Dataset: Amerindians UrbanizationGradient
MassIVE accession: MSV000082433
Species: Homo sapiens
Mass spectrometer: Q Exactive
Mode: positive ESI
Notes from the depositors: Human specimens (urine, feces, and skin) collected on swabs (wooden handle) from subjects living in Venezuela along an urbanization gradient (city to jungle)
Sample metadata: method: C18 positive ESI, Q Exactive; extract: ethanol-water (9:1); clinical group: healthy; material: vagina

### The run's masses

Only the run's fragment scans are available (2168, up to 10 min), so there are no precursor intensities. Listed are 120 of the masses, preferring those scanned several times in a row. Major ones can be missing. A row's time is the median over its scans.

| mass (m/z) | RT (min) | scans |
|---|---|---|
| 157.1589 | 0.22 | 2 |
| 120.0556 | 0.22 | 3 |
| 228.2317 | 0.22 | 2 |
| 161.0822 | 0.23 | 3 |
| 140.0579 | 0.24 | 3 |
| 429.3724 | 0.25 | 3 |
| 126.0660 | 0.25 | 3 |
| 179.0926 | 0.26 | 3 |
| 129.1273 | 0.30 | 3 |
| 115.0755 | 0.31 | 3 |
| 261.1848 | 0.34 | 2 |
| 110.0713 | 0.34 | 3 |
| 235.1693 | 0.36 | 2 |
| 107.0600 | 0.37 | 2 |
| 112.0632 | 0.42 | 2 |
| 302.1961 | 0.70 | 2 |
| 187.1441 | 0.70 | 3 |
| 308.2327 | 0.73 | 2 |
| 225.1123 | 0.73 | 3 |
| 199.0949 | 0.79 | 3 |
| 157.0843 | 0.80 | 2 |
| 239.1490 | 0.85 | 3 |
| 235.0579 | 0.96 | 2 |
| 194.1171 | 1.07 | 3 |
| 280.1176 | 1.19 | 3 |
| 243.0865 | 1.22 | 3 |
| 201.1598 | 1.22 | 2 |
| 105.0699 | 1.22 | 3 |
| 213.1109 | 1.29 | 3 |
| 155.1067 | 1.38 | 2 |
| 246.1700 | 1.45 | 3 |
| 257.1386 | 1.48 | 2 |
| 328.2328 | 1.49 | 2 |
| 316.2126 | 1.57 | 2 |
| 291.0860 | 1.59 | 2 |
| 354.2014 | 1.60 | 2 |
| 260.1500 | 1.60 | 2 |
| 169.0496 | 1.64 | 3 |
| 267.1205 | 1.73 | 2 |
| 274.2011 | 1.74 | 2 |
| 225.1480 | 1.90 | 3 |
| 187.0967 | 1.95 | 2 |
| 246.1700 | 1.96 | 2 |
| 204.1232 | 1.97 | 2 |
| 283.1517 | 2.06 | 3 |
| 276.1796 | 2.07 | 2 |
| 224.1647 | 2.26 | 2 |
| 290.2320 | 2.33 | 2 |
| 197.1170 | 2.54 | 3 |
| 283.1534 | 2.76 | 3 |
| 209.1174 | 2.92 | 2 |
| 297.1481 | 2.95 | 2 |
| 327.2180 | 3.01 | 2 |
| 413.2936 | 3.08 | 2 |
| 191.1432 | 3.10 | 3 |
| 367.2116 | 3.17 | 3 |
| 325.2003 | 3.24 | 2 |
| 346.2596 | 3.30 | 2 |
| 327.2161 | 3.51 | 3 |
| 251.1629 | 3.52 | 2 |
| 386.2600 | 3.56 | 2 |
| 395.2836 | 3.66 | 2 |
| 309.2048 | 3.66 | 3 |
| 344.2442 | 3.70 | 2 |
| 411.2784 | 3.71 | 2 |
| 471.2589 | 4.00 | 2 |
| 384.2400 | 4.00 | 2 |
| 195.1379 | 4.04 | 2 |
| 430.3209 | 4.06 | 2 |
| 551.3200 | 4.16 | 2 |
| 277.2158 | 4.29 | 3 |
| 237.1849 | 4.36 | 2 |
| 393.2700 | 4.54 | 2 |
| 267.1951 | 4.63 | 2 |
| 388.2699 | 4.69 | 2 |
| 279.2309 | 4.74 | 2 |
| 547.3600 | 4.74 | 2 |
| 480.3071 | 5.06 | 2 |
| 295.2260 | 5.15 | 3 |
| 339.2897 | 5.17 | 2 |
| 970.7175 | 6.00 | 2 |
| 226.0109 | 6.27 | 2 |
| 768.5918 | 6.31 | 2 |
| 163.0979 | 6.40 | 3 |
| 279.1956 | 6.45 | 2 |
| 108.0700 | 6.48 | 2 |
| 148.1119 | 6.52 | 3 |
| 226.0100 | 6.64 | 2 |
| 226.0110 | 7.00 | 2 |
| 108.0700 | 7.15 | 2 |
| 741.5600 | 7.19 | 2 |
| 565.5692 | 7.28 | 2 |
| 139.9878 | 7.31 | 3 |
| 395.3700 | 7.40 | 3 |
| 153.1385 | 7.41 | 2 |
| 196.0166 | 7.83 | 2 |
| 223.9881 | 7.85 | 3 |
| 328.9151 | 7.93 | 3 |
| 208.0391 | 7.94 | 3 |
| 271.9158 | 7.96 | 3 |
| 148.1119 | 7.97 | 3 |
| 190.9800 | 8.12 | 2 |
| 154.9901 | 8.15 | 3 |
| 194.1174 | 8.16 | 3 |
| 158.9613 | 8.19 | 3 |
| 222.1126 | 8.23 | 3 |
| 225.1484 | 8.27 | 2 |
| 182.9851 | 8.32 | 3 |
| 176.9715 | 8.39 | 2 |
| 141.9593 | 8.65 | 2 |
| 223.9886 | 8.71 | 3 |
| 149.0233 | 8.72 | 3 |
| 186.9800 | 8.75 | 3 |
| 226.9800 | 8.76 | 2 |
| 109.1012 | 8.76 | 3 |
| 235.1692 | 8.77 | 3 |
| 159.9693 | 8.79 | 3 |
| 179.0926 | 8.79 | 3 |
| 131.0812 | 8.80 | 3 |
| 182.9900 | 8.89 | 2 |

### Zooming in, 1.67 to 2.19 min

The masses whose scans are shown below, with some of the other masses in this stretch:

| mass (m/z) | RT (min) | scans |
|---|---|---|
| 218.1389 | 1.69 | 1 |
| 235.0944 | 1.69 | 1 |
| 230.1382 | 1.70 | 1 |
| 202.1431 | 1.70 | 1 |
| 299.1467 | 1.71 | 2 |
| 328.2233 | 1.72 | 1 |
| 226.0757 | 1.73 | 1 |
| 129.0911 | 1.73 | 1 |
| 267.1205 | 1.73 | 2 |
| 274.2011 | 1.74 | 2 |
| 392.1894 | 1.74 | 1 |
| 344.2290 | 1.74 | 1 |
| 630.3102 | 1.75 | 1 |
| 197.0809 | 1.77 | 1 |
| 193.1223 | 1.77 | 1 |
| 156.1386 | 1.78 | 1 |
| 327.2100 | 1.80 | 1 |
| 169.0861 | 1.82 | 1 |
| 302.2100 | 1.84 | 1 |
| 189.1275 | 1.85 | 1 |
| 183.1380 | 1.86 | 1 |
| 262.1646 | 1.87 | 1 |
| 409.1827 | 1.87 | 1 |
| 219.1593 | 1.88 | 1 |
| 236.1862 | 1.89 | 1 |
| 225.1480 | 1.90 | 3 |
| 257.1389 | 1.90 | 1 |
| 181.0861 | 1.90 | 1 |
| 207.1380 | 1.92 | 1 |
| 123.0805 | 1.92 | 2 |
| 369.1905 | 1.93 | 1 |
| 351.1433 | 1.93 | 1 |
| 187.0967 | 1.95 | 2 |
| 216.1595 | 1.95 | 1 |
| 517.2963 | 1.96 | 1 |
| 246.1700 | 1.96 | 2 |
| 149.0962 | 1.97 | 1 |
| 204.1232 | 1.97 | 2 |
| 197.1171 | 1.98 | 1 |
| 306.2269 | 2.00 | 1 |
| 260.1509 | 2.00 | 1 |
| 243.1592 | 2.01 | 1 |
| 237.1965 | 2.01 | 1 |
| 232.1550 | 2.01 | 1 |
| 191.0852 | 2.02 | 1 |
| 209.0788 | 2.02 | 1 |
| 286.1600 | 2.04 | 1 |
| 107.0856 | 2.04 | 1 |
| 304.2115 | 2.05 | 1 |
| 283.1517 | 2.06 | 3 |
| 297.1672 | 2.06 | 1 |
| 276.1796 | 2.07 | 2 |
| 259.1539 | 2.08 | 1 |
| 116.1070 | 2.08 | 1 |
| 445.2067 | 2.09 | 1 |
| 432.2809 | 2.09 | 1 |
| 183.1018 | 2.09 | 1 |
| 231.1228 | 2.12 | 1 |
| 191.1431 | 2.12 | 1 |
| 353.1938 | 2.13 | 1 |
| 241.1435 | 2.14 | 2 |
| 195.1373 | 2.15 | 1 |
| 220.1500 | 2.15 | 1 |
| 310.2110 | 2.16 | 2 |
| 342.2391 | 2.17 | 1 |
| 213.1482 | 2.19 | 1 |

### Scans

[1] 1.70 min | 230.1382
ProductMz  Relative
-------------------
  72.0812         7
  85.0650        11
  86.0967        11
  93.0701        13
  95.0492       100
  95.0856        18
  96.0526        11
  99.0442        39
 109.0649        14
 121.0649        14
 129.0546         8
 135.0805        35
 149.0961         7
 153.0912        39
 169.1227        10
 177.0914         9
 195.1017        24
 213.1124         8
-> Composition C11H20NO4+; not identified further. Confidence 1.00.

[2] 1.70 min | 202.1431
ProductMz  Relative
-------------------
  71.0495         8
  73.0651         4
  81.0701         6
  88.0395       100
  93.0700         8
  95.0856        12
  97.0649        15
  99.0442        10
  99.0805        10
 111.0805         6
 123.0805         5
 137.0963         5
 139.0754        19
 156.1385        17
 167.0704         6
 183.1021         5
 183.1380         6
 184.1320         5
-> Ion C10H20NO3+, likely [M+H]+ of C10H19NO3; structure open. Confidence 0.78.

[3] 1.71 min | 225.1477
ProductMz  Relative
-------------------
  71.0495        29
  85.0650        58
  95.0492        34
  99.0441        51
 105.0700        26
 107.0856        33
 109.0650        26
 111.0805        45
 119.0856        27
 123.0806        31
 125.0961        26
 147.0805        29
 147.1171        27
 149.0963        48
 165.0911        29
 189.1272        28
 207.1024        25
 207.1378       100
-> Ion C13H21O3+, likely [M+H]+ of C13H20O3; structure open. Confidence 0.88.

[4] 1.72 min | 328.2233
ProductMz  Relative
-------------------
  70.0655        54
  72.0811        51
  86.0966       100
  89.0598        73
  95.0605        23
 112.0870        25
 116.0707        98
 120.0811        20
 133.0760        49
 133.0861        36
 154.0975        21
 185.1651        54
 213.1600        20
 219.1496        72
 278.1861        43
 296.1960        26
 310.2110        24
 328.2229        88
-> Ion C16H30N3O4+, likely [M+H]+ of C16H29N3O4; structure open. Confidence 0.96.
Chance of each structure for C16H29N3O4 [M+H]+:
- Leu-Val-Pro, CC(C)CC(N)C(=O)NC(C(=O)N1CCCC1C(=O)O)C(C)C (7%)
- Ile-Val-Pro, CCC(C)C(N)C(=O)NC(C(=O)N1CCCC1C(=O)O)C(C)C (4%)
- Val-Leu-Pro, CC(C)CC(NC(=O)C(N)C(C)C)C(=O)N1CCCC1C(=O)O (4%)
- Val-Ile-Pro, CCC(C)C(NC(=O)C(N)C(C)C)C(=O)N1CCCC1C(=O)O (3%)
- other (82%)

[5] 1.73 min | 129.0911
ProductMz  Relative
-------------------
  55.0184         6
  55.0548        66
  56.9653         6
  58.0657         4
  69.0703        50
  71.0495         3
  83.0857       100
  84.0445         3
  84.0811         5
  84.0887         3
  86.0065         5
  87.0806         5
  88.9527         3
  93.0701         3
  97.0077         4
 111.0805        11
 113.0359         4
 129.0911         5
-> Ion C7H13O2+, likely [M+H]+ of C7H12O2; structure open. Confidence 0.92.
Chance of each structure for C7H12O2 [M+H]+:
- CCC1CCCC(=O)O1 (4%)
- 4-butan-2-yloxetan-2-one, CCC(C)C1CC(=O)O1 (4%)
- CC1CCC(=O)OC1C (4%)
- other (88%)

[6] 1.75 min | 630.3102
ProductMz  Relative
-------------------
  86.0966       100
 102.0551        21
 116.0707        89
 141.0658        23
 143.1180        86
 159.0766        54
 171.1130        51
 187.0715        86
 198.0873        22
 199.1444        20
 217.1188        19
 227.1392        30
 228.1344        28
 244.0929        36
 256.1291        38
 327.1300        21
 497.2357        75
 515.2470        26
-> Ion C26H44N7O11+, likely [M+H]+ of C26H43N7O11; structure open. Confidence 0.99.

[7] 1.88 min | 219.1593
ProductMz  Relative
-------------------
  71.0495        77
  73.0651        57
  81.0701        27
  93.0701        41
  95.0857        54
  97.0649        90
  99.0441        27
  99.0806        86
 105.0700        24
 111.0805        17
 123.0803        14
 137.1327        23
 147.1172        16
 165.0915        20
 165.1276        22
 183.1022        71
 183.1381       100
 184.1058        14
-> Formula only (level 4): C11H22O4, [M+H]+.

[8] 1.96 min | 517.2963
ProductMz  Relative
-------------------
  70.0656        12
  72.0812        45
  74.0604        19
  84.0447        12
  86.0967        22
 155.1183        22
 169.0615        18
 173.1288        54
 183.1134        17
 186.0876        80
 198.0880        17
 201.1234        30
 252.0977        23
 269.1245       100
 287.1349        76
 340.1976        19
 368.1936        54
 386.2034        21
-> Tentatively CC(C)CC(NC(=O)C(NC(=O)C(NC(=O)C(CC(N)=O)NC(=O)C(C)N)C(C)O)C(C)C)C(=O)O or a related isomer (C22H40N6O8, [M+H]+). Confidence 0.51.
Chance of each structure for C22H40N6O8 [M+H]+:
- CC(C)CC(NC(=O)C(NC(=O)C(NC(=O)C(CC(N)=O)NC(=O)C(C)N)C(C)O)C(C)C)C(=O)O (11%)
- other (89%)

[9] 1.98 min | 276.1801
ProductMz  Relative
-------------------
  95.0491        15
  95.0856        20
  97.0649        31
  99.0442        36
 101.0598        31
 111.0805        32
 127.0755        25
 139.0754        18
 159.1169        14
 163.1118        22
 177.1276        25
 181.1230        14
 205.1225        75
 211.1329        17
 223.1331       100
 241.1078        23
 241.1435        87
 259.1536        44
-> Ion C13H26NO5+, likely [M+NH4]+ of C13H22O5; structure open. Confidence 0.98.

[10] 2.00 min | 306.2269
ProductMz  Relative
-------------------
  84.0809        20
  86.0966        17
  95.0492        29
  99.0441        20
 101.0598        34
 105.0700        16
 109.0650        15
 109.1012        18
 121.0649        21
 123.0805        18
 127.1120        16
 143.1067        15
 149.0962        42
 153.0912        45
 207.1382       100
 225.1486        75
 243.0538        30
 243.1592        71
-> Composition C15H32NO5+; not identified further. Confidence 0.93.

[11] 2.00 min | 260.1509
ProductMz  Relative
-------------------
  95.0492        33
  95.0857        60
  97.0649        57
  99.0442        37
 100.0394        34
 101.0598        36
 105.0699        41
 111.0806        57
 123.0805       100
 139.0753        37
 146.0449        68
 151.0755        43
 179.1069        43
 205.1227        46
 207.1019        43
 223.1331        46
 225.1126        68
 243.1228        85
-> Composition C12H22NO5+; not identified further. Confidence 0.99.

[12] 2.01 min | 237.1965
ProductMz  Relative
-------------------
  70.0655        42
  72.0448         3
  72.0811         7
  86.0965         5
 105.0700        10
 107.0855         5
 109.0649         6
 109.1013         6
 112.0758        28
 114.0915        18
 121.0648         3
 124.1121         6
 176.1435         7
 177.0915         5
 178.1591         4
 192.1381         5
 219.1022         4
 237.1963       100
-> Losses from the precursor: C2H7N to 192.1381. Best ion formula, uncertain: C14H25N2O+. Confidence 0.74.

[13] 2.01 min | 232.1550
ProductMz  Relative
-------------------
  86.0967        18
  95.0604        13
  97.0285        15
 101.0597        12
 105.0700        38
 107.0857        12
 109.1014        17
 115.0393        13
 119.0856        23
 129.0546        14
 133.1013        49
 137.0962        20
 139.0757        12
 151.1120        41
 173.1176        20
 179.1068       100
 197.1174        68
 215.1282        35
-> Ion C11H22NO4+, likely [M+NH4]+ of C11H18O4; structure open. Confidence 0.98.

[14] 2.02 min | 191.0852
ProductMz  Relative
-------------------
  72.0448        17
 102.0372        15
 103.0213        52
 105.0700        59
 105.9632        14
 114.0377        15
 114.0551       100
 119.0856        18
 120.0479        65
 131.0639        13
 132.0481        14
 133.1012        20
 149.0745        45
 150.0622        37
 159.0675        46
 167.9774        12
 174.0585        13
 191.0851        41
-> Composition C7H15N2O2S+; not identified further. Confidence 1.00. Likely class: Carboxylic acids and derivatives.

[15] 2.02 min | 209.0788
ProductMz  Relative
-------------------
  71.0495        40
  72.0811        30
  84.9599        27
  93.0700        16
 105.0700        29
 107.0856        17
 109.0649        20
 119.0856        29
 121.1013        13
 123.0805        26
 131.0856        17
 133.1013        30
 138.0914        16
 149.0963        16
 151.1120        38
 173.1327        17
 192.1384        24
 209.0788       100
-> Best ion formula, uncertain: C9H14NaO4+. Confidence 0.56.

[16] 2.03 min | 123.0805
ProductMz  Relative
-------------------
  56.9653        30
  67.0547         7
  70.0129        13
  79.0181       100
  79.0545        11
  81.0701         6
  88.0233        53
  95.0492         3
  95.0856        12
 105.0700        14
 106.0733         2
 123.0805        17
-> Ion C8H11O+, likely [M+H]+ of C8H10O; structure open. Confidence 0.98.

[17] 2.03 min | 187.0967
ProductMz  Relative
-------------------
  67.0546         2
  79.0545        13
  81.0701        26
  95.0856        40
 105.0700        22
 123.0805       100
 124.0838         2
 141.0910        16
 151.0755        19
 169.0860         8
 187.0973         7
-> Composition C9H15O4+; not identified further. Confidence 1.00.

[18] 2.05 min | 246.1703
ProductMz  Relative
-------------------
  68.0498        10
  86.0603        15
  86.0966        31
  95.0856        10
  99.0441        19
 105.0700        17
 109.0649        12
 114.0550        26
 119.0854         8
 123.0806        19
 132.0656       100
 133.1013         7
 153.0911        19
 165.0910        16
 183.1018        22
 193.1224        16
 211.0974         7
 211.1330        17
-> Composition C12H24NO4+; not identified further. Confidence 0.98.

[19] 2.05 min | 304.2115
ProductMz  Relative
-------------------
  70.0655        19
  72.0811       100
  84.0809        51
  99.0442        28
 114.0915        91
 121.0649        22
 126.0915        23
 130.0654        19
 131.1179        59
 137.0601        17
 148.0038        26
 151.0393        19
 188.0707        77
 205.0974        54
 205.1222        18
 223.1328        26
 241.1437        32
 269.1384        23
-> Tentatively the lipid CAR 8:0;O (C15H29NO5, [M+H]+). A better scan would help confirm this. Confidence 0.54.

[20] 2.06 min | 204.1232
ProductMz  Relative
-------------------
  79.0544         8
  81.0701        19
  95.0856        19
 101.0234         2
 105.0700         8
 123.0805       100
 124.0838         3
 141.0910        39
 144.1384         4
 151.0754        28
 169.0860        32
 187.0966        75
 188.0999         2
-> Composition C9H18NO4+; not identified further. Confidence 1.00.

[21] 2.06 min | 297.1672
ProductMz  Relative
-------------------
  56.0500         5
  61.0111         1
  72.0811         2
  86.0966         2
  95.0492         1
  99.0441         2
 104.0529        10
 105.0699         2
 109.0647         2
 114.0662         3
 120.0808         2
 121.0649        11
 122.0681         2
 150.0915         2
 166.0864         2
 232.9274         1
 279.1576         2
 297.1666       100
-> Likely inorganic or metal-containing ion. A better scan would help confirm this. Confidence 0.78.

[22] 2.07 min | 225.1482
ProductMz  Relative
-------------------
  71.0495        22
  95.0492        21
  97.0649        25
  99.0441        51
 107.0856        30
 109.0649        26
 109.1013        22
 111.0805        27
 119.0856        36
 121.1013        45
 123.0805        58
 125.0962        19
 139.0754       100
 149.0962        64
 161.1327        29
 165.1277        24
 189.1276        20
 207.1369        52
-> Composition C13H21O3+; not identified further. Confidence 1.00.

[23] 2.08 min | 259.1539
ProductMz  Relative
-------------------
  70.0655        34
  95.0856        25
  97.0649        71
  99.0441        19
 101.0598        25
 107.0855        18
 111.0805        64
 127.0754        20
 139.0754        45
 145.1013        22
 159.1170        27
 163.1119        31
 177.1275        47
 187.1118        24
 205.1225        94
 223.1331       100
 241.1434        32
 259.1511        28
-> Elutes with scan 9, and the two masses fit one molecule, C13H22O5, as [M+NH4]+ there and [M+H]+ here. Going by this scan only: Losses from the precursor: H2O to 241.1434, 2 H2O to 223.1331, 3 H2O to 205.1225. By mass alone: 107.0855 C8H11+, 95.0856 C7H11+, 70.0655 C4H8N+. Possible markers: 70.0655 (proline immonium). Formula: undetermined. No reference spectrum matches.

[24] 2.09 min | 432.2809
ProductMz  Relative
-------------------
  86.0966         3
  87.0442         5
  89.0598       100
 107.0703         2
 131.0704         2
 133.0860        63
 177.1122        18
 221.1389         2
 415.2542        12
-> Losses from the precursor: NH3 to 415.2542. Likely Nonaethylene glycol, OCCOCCOCCOCCOCCOCCOCCOCCOCCO (C18H38O10, [M+NH4]+). Confidence 0.88. Likely class: Organooxygen compounds.
Chance of each structure for C18H38O10 [M+NH4]+:
- Nonaethylene glycol, OCCOCCOCCOCCOCCOCCOCCOCCOCCO (88%)
- other (12%)

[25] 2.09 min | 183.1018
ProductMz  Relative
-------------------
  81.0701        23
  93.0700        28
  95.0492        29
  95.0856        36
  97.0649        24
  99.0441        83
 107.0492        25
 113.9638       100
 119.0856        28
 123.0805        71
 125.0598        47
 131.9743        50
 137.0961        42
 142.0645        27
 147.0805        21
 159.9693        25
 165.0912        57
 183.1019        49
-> Losses from the precursor: H2O to 165.0912, 2 H2O to 147.0805, CH2O2 to 137.0961, CH2O2 + H2O to 119.0856. Ion C10H15O3+, likely [M+H]+ of C10H14O3; structure open. Confidence 0.82.

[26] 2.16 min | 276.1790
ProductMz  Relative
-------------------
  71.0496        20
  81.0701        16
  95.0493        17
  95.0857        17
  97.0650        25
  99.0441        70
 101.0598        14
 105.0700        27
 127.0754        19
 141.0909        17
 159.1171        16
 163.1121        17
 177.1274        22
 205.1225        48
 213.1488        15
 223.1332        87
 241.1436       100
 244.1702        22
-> Ion C13H26NO5+, likely [M+NH4]+ of C13H22O5; structure open. Confidence 0.95.

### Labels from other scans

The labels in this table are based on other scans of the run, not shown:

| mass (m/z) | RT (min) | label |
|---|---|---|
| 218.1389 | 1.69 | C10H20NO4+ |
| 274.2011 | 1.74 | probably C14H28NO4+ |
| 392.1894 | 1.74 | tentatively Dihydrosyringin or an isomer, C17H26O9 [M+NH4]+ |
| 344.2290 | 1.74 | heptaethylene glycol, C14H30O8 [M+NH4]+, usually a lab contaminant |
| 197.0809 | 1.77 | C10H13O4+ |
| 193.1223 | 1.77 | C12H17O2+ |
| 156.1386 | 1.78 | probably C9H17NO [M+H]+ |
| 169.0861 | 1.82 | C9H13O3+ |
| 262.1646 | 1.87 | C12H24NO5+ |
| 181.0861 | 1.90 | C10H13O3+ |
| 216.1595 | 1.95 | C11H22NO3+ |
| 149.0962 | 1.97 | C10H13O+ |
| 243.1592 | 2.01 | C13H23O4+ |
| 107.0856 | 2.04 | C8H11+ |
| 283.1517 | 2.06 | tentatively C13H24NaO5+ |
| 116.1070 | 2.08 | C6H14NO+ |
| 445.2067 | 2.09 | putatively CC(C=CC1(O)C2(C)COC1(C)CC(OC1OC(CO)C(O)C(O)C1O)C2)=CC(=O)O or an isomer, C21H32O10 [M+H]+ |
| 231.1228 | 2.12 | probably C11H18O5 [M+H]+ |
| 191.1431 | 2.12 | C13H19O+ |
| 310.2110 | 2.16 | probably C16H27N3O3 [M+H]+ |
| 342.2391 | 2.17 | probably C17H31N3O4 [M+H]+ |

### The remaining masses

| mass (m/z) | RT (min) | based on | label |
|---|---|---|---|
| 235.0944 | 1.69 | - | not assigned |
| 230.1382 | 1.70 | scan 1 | C11H20NO4+ |
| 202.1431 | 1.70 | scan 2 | probably C10H19NO3 [M+H]+ |
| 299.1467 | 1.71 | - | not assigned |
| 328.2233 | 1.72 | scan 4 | probably C16H29N3O4 [M+H]+ |
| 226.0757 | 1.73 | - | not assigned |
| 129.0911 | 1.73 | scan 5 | probably C7H12O2 [M+H]+ |
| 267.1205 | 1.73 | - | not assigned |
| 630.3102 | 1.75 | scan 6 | probably C26H43N7O11 [M+H]+ |
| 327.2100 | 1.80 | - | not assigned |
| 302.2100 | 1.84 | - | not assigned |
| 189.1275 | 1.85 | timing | probably [M+H-2H2O]+ of the molecule that gives 225.1480 (C13H20O3) |
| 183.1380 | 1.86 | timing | probably [M+H-2H2O]+ of the molecule that gives 219.1593 (C11H22O4) |
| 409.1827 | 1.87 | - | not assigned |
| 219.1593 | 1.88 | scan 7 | probably C11H22O4 [M+H]+ |
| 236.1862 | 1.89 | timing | probably [M+NH4]+ of the molecule that gives 219.1593 (C11H22O4) |
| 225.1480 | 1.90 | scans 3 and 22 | probably C13H20O3 [M+H]+ |
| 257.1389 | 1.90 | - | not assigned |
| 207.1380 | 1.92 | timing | probably [M+H-H2O]+ of the molecule that gives 225.1480 (C13H20O3) |
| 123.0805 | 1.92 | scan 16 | probably C8H10O [M+H]+ |
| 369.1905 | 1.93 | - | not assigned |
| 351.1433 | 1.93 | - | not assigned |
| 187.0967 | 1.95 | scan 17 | C9H15O4+ |
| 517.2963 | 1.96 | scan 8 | tentatively CC(C)CC(NC(=O)C(NC(=O)C(NC(=O)C(CC(N)=O)NC(=O)C(C)N)C(C)O)C(C)C)C(=O)O or an isomer, C22H40N6O8 [M+H]+ |
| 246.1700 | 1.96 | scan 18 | C12H24NO4+ |
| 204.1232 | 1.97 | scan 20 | C9H18NO4+ |
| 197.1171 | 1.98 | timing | probably [M+H-H2O]+ of the molecule that gives 232.1550 (C11H18O4) |
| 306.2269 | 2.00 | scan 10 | C15H32NO5+ |
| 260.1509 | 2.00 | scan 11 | C12H22NO5+ |
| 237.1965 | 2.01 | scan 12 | tentatively C14H25N2O+ |
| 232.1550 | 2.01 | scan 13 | probably C11H18O4 [M+NH4]+ |
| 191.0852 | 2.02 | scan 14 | C7H15N2O2S+ |
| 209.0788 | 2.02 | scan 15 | tentatively C9H14NaO4+ |
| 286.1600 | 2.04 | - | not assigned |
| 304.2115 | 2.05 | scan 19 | tentatively CAR 8:0;O, C15H29NO5 [M+H]+ |
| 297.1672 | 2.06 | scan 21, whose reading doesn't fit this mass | not assigned |
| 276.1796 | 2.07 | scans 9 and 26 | probably C13H22O5 [M+NH4]+ |
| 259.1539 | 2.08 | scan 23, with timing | probably [M+H]+ of the molecule that gives 276.1796 (C13H22O5) |
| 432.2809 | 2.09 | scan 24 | likely Nonaethylene glycol, C18H38O10 [M+NH4]+, usually a lab contaminant |
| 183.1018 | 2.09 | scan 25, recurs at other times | probably C10H14O3 [M+H]+ (perhaps background, or a peak's tail) |
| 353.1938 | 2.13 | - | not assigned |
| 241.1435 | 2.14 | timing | probably [M+H-H2O]+ of the molecule that gives 276.1796 (C13H22O5) |
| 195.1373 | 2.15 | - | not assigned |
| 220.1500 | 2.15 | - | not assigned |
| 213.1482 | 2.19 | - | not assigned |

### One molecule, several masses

- At 1.88 min, 3 masses probably come from one molecule, C11H22O4: 219.1593 [M+H]+, 236.1862 [M+NH4]+ and 183.1380 [M+H-2H2O]+.
- At 1.90 min, 3 masses probably come from one molecule, C13H20O3: 225.1480 [M+H]+, 207.1380 [M+H-H2O]+ and 189.1275 [M+H-2H2O]+.
- At 2.01 min, 2 masses probably come from one molecule, C11H18O4: 232.1550 [M+NH4]+ and 197.1171 [M+H-H2O]+.
- At 2.07 min, 3 masses probably come from one molecule, C13H22O5: 276.1796 [M+NH4]+, 259.1539 [M+H]+ and 241.1435 [M+H-H2O]+.